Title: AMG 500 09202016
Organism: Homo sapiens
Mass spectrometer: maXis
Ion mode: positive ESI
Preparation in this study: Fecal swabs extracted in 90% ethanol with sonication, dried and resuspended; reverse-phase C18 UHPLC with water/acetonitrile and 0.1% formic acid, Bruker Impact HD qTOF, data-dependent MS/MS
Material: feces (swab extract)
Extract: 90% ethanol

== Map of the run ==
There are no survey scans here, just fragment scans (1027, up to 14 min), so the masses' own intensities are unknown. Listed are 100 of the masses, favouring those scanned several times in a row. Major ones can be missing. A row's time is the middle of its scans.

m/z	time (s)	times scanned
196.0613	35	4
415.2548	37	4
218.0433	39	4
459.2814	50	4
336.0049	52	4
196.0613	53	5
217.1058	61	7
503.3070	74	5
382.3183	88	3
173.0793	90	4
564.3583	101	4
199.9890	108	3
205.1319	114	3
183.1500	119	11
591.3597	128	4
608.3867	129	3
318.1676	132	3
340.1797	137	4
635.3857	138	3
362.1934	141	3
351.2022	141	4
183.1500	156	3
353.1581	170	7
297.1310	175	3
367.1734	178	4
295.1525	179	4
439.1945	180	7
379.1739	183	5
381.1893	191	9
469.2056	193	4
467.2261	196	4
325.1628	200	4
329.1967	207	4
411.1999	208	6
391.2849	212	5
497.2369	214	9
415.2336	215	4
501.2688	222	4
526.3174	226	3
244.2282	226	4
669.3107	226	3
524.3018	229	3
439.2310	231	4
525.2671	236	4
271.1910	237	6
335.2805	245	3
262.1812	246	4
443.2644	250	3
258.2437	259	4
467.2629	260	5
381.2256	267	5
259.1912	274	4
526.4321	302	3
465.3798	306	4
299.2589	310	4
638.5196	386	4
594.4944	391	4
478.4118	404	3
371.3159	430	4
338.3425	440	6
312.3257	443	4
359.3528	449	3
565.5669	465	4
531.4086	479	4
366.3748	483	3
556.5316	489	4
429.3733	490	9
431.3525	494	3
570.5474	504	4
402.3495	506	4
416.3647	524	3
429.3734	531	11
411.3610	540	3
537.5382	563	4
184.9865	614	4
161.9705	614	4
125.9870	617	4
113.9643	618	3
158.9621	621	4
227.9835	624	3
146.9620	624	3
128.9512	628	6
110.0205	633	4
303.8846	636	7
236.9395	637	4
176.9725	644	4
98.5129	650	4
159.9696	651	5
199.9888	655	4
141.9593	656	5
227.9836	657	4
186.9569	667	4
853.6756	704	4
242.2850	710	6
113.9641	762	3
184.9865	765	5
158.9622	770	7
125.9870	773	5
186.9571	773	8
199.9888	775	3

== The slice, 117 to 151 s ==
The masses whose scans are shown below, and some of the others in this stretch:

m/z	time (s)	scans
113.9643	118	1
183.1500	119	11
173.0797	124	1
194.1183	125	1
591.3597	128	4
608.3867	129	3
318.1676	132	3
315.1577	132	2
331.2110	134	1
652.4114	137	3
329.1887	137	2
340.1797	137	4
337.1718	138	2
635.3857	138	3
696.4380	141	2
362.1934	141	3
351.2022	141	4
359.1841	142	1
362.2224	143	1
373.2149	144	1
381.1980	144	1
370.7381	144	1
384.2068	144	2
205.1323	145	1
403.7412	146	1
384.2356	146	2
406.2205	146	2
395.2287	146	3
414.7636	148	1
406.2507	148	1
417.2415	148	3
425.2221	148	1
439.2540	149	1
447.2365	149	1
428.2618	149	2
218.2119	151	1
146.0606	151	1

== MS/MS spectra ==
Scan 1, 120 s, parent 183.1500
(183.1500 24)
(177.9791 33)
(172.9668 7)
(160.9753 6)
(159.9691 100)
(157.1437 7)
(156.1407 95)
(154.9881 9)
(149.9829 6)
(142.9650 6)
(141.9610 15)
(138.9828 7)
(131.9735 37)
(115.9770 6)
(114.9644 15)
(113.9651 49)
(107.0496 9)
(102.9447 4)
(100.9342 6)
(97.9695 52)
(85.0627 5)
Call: Ion formula C10H19N2O+; adduct and structure open. A better scan would help confirm this. Some main peaks are unassigned, so the spectrum may be mixed.

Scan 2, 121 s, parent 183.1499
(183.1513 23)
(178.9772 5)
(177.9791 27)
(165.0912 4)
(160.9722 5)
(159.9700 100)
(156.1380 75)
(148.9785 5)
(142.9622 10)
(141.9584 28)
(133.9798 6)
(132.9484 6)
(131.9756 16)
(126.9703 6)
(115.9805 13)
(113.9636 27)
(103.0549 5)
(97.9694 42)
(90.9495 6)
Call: Ion C10H19N2O+, likely [M+H]+ of C10H18N2O; structure open. Some main peaks are unassigned, so the spectrum may be mixed.

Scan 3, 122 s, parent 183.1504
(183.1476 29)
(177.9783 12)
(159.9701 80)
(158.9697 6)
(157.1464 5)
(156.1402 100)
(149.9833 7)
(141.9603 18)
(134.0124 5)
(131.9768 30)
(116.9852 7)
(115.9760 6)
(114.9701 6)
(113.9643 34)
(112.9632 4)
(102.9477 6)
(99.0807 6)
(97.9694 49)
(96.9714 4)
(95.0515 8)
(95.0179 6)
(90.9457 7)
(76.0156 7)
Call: Best ion formula, uncertain: C10H19N2O+. A better scan would help confirm this. Some main peaks are unassigned, so the spectrum may be mixed.

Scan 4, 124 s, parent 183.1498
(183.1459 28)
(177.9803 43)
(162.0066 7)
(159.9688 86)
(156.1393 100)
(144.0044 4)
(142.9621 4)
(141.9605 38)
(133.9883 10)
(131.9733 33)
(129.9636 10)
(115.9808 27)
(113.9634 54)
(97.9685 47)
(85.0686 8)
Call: Best ion formula, uncertain: C10H19N2O+. A better scan would help confirm this. Some main peaks are unassigned, so the spectrum may be mixed.

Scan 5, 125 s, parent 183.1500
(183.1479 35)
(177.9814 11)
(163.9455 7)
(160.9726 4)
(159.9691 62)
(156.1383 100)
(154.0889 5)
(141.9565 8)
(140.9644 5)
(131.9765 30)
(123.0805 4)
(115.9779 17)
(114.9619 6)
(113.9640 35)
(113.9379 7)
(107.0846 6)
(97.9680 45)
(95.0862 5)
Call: Ion C10H19N2O+, likely [M+H]+ of C10H18N2O; structure open. Some main peaks are unassigned, so the spectrum may be mixed.

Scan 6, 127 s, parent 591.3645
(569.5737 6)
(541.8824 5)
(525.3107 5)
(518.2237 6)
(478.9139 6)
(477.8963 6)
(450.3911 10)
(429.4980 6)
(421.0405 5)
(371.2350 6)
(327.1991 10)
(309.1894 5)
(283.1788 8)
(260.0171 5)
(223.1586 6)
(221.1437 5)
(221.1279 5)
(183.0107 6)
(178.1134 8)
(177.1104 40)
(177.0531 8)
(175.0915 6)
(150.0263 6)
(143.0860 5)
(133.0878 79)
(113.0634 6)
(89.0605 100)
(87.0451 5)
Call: Fragments with one fitting formula: 143.0860 C11H11+, 89.0605 C4H9O2+. Possible markers: 89.0605 (polyethylene glycol unit).

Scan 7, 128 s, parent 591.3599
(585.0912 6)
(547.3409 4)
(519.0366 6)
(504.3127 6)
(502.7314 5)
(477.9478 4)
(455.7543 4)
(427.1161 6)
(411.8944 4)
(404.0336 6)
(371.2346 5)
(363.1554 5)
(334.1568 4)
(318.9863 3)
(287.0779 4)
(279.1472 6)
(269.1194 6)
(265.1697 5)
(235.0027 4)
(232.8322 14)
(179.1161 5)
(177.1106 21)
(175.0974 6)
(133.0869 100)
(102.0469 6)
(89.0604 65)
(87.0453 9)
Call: Ion formula C26H55O14+; adduct and structure open. A better scan would help confirm this.

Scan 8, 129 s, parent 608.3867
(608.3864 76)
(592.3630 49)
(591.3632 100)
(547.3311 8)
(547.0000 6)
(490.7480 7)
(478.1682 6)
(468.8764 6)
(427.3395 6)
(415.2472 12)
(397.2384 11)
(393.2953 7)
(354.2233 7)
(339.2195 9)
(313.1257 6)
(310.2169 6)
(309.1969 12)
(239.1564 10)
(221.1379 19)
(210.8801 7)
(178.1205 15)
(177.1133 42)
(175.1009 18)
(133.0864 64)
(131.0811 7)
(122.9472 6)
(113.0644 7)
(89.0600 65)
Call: Ion formula C26H58NO14+; adduct and structure open. A better scan would help confirm this.

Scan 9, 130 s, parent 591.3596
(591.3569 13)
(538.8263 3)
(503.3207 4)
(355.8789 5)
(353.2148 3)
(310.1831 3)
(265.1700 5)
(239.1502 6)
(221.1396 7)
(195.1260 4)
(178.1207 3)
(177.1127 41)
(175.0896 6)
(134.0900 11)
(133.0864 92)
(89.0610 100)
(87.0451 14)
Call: Ion formula C26H55O14+; adduct and structure open. Class: Organooxygen compounds. A better scan would help confirm this.
Annotated peaks:
133.0864 = C6H13O3+
177.1127 = C8H17O4+
591.3569 = precursor

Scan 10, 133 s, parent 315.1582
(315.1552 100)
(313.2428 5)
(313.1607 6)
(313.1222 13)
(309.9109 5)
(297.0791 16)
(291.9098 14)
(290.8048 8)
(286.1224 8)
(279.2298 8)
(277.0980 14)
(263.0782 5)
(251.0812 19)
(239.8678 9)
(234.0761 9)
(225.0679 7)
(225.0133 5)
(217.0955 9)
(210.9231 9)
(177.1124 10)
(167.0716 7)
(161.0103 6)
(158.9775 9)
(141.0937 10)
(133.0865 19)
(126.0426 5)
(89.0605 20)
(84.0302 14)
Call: Fragments with one fitting formula: 133.0865 C6H13O3+, 89.0605 C4H9O2+. Possible markers: 133.0865 (polyethylene glycol unit), 89.0605 (polyethylene glycol unit).

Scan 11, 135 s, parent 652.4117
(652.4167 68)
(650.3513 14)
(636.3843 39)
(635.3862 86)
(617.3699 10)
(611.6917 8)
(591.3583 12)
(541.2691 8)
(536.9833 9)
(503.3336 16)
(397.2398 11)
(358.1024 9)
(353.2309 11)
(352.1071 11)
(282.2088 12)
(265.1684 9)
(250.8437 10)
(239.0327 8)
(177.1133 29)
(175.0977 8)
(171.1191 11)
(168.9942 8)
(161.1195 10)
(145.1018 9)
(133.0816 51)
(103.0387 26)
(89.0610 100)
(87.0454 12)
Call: Neutral losses: NH3 to 635.3862. Fragments with one fitting formula: 145.1018 C11H13+, 103.0387 C4H7O3+.

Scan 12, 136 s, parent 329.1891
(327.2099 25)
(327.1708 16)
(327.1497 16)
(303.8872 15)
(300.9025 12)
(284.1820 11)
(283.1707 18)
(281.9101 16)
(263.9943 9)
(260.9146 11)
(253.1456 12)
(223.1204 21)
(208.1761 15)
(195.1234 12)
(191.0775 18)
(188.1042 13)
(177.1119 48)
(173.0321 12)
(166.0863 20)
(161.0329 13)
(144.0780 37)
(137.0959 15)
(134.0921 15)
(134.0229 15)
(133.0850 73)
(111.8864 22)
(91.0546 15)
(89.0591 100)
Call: Fragments with one fitting formula: 91.0546 C7H7+, 89.0591 C4H9O2+. Possible markers: 91.0546 (benzyl or tropylium), 89.0591 (polyethylene glycol unit).

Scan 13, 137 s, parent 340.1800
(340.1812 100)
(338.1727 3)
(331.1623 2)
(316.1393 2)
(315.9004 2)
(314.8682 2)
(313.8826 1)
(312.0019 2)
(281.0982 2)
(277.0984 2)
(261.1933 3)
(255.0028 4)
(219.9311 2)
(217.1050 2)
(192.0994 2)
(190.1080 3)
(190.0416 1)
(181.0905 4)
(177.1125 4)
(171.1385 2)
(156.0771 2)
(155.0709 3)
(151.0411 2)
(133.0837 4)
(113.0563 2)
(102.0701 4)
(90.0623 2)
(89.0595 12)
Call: Fragments with one fitting formula: 171.1385 C10H19O2+, 89.0595 C4H9O2+. Possible markers: 89.0595 (polyethylene glycol unit).

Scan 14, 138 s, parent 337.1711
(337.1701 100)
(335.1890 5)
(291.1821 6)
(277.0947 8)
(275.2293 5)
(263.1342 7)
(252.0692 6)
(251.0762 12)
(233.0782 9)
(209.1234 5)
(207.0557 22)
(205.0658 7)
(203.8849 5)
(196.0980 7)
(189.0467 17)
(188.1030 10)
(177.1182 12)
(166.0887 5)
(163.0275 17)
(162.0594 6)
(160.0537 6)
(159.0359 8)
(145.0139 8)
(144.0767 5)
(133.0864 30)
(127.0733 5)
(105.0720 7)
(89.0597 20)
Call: Fragments with one fitting formula: 133.0864 C6H13O3+, 89.0597 C4H9O2+. Possible markers: 133.0864 (polyethylene glycol unit), 89.0597 (polyethylene glycol unit).

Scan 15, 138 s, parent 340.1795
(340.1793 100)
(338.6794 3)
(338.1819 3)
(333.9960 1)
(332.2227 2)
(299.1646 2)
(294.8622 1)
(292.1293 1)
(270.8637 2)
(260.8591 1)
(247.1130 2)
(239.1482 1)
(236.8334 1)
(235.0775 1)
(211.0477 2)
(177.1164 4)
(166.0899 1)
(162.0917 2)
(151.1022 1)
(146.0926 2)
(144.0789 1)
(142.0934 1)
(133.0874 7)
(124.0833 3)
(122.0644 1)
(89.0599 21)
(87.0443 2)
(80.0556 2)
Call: Fragments with one fitting formula: 89.0599 C4H9O2+, 87.0443 C4H7O2+. Possible markers: 89.0599 (polyethylene glycol unit).

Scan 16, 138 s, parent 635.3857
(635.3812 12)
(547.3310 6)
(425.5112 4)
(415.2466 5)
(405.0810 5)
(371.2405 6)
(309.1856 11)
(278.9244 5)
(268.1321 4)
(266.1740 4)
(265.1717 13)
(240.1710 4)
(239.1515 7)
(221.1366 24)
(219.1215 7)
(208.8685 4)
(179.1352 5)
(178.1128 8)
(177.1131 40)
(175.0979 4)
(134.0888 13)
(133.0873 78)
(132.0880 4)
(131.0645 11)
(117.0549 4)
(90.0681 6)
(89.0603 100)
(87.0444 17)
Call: Ion formula C28H59O15+; adduct and structure open. A better scan would help confirm this.

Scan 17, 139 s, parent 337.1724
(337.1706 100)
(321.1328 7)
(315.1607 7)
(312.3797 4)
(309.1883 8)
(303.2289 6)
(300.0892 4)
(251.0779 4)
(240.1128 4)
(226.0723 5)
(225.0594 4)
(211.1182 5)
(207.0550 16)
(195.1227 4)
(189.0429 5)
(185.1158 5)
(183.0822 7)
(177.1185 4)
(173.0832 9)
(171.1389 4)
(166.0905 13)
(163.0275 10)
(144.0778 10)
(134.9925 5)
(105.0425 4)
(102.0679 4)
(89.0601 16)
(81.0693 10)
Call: Fragments with one fitting formula: 89.0601 C4H9O2+, 81.0693 C6H9+. Possible markers: 89.0601 (polyethylene glycol unit).

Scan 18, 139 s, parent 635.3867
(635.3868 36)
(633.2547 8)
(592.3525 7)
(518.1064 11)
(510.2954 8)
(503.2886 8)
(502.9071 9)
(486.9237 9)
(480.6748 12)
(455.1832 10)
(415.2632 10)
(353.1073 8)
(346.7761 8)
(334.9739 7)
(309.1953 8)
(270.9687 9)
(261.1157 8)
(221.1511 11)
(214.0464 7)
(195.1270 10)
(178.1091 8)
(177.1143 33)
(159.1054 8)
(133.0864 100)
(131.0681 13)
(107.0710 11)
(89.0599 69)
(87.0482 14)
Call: Likely HO-PEG14-OH, OCCOCCOCCOCCOCCOCCOCCOCCOCCOCCOCCOCCOCCOCCO (C28H58O15, [M+H]+). Class: Organooxygen compounds.
Chance of each structure for C28H58O15 [M+H]+:
HO-PEG14-OH, OCCOCCOCCOCCOCCOCCOCCOCCOCCOCCOCCOCCOCCOCCO 83%
none of these 17%
Annotated peaks:
89.0599 = C4H9O2+ (*CCOCCO)
107.0710 = C4H11O3+ (*OCCOCCO)
133.0864 = C6H13O3+ (*CCOCCOCCO)
635.3868 = precursor

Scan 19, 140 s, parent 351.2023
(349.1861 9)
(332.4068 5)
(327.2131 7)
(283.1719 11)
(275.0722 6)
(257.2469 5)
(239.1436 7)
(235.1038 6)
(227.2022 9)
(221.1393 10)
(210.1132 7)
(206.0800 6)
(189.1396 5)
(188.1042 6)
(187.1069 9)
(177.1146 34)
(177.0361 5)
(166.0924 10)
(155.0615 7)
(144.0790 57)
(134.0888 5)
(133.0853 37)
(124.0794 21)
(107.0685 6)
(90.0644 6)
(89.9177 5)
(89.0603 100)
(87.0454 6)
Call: Best ion formula, uncertain: C16H31O8+. A better scan would help confirm this.
Chance of each structure for C16H30O8 [M+H]+:
OCCOCCOCCOCC#CCOCCOCCOCCO 6%
C#COCCOCCOCCOCCOCCOCCOCCO 4%
none of these 90%
Annotated peaks:
89.0603 = C4H9O2+
133.0853 = C6H13O3+
221.1393 = C10H21O5+

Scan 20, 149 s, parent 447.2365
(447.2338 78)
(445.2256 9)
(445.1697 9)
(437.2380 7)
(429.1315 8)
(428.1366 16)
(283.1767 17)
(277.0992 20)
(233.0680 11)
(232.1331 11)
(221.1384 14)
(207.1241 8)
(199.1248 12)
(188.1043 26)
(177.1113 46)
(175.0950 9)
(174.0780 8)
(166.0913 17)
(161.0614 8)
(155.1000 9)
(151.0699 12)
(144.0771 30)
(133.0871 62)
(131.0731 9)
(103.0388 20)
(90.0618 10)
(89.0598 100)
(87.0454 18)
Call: Best ion formula, uncertain: C25H35O7+.
Annotated peaks:
103.0388 = C4H7O3+
447.2338 = precursor

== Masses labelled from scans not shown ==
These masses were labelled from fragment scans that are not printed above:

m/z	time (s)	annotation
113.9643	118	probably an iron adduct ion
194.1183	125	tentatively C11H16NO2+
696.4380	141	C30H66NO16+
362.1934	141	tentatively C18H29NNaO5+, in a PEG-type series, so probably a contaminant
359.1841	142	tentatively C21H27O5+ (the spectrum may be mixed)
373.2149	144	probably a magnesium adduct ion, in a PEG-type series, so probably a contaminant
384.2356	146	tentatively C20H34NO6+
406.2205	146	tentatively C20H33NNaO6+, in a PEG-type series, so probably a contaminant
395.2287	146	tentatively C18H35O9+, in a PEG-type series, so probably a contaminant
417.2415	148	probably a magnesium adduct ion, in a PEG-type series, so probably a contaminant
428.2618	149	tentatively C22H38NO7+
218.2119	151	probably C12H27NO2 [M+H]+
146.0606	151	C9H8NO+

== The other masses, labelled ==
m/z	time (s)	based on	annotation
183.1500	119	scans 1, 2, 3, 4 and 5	probably C10H18N2O [M+H]+ (the spectrum may be mixed)
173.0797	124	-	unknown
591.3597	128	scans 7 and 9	probably C26H55O14+
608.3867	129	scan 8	probably C26H58NO14+
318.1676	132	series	likely an ethoxylated polymer, in a series with steps of C2H4O
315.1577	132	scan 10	unknown
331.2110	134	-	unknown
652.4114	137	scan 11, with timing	probably [M+NH4]+ of the molecule that gives 635.3857 (likely HO-PEG14-OH), usually a lab contaminant
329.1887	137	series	likely an ethoxylated polymer, in a series with steps of C2H4O
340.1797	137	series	likely an ethoxylated polymer, in a series with steps of C2H4O
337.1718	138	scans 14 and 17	unknown
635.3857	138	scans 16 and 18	likely HO-PEG14-OH, C28H58O15 [M+H]+, usually a lab contaminant
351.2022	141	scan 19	tentatively C16H31O8+, in a PEG-type series, so probably a contaminant
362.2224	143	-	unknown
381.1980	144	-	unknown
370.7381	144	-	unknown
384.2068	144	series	likely an ethoxylated polymer, in a series with steps of C2H4O
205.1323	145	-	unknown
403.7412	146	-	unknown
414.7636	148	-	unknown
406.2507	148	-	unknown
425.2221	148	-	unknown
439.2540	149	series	likely an ethoxylated polymer, in a series with steps of C2H4O
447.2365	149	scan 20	tentatively C25H35O7+

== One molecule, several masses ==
- At 138 s, 2 masses probably come from one molecule, likely HO-PEG14-OH (C28H58O15), usually a lab contaminant: 635.3857 [M+H]+ and 652.4114 [M+NH4]+.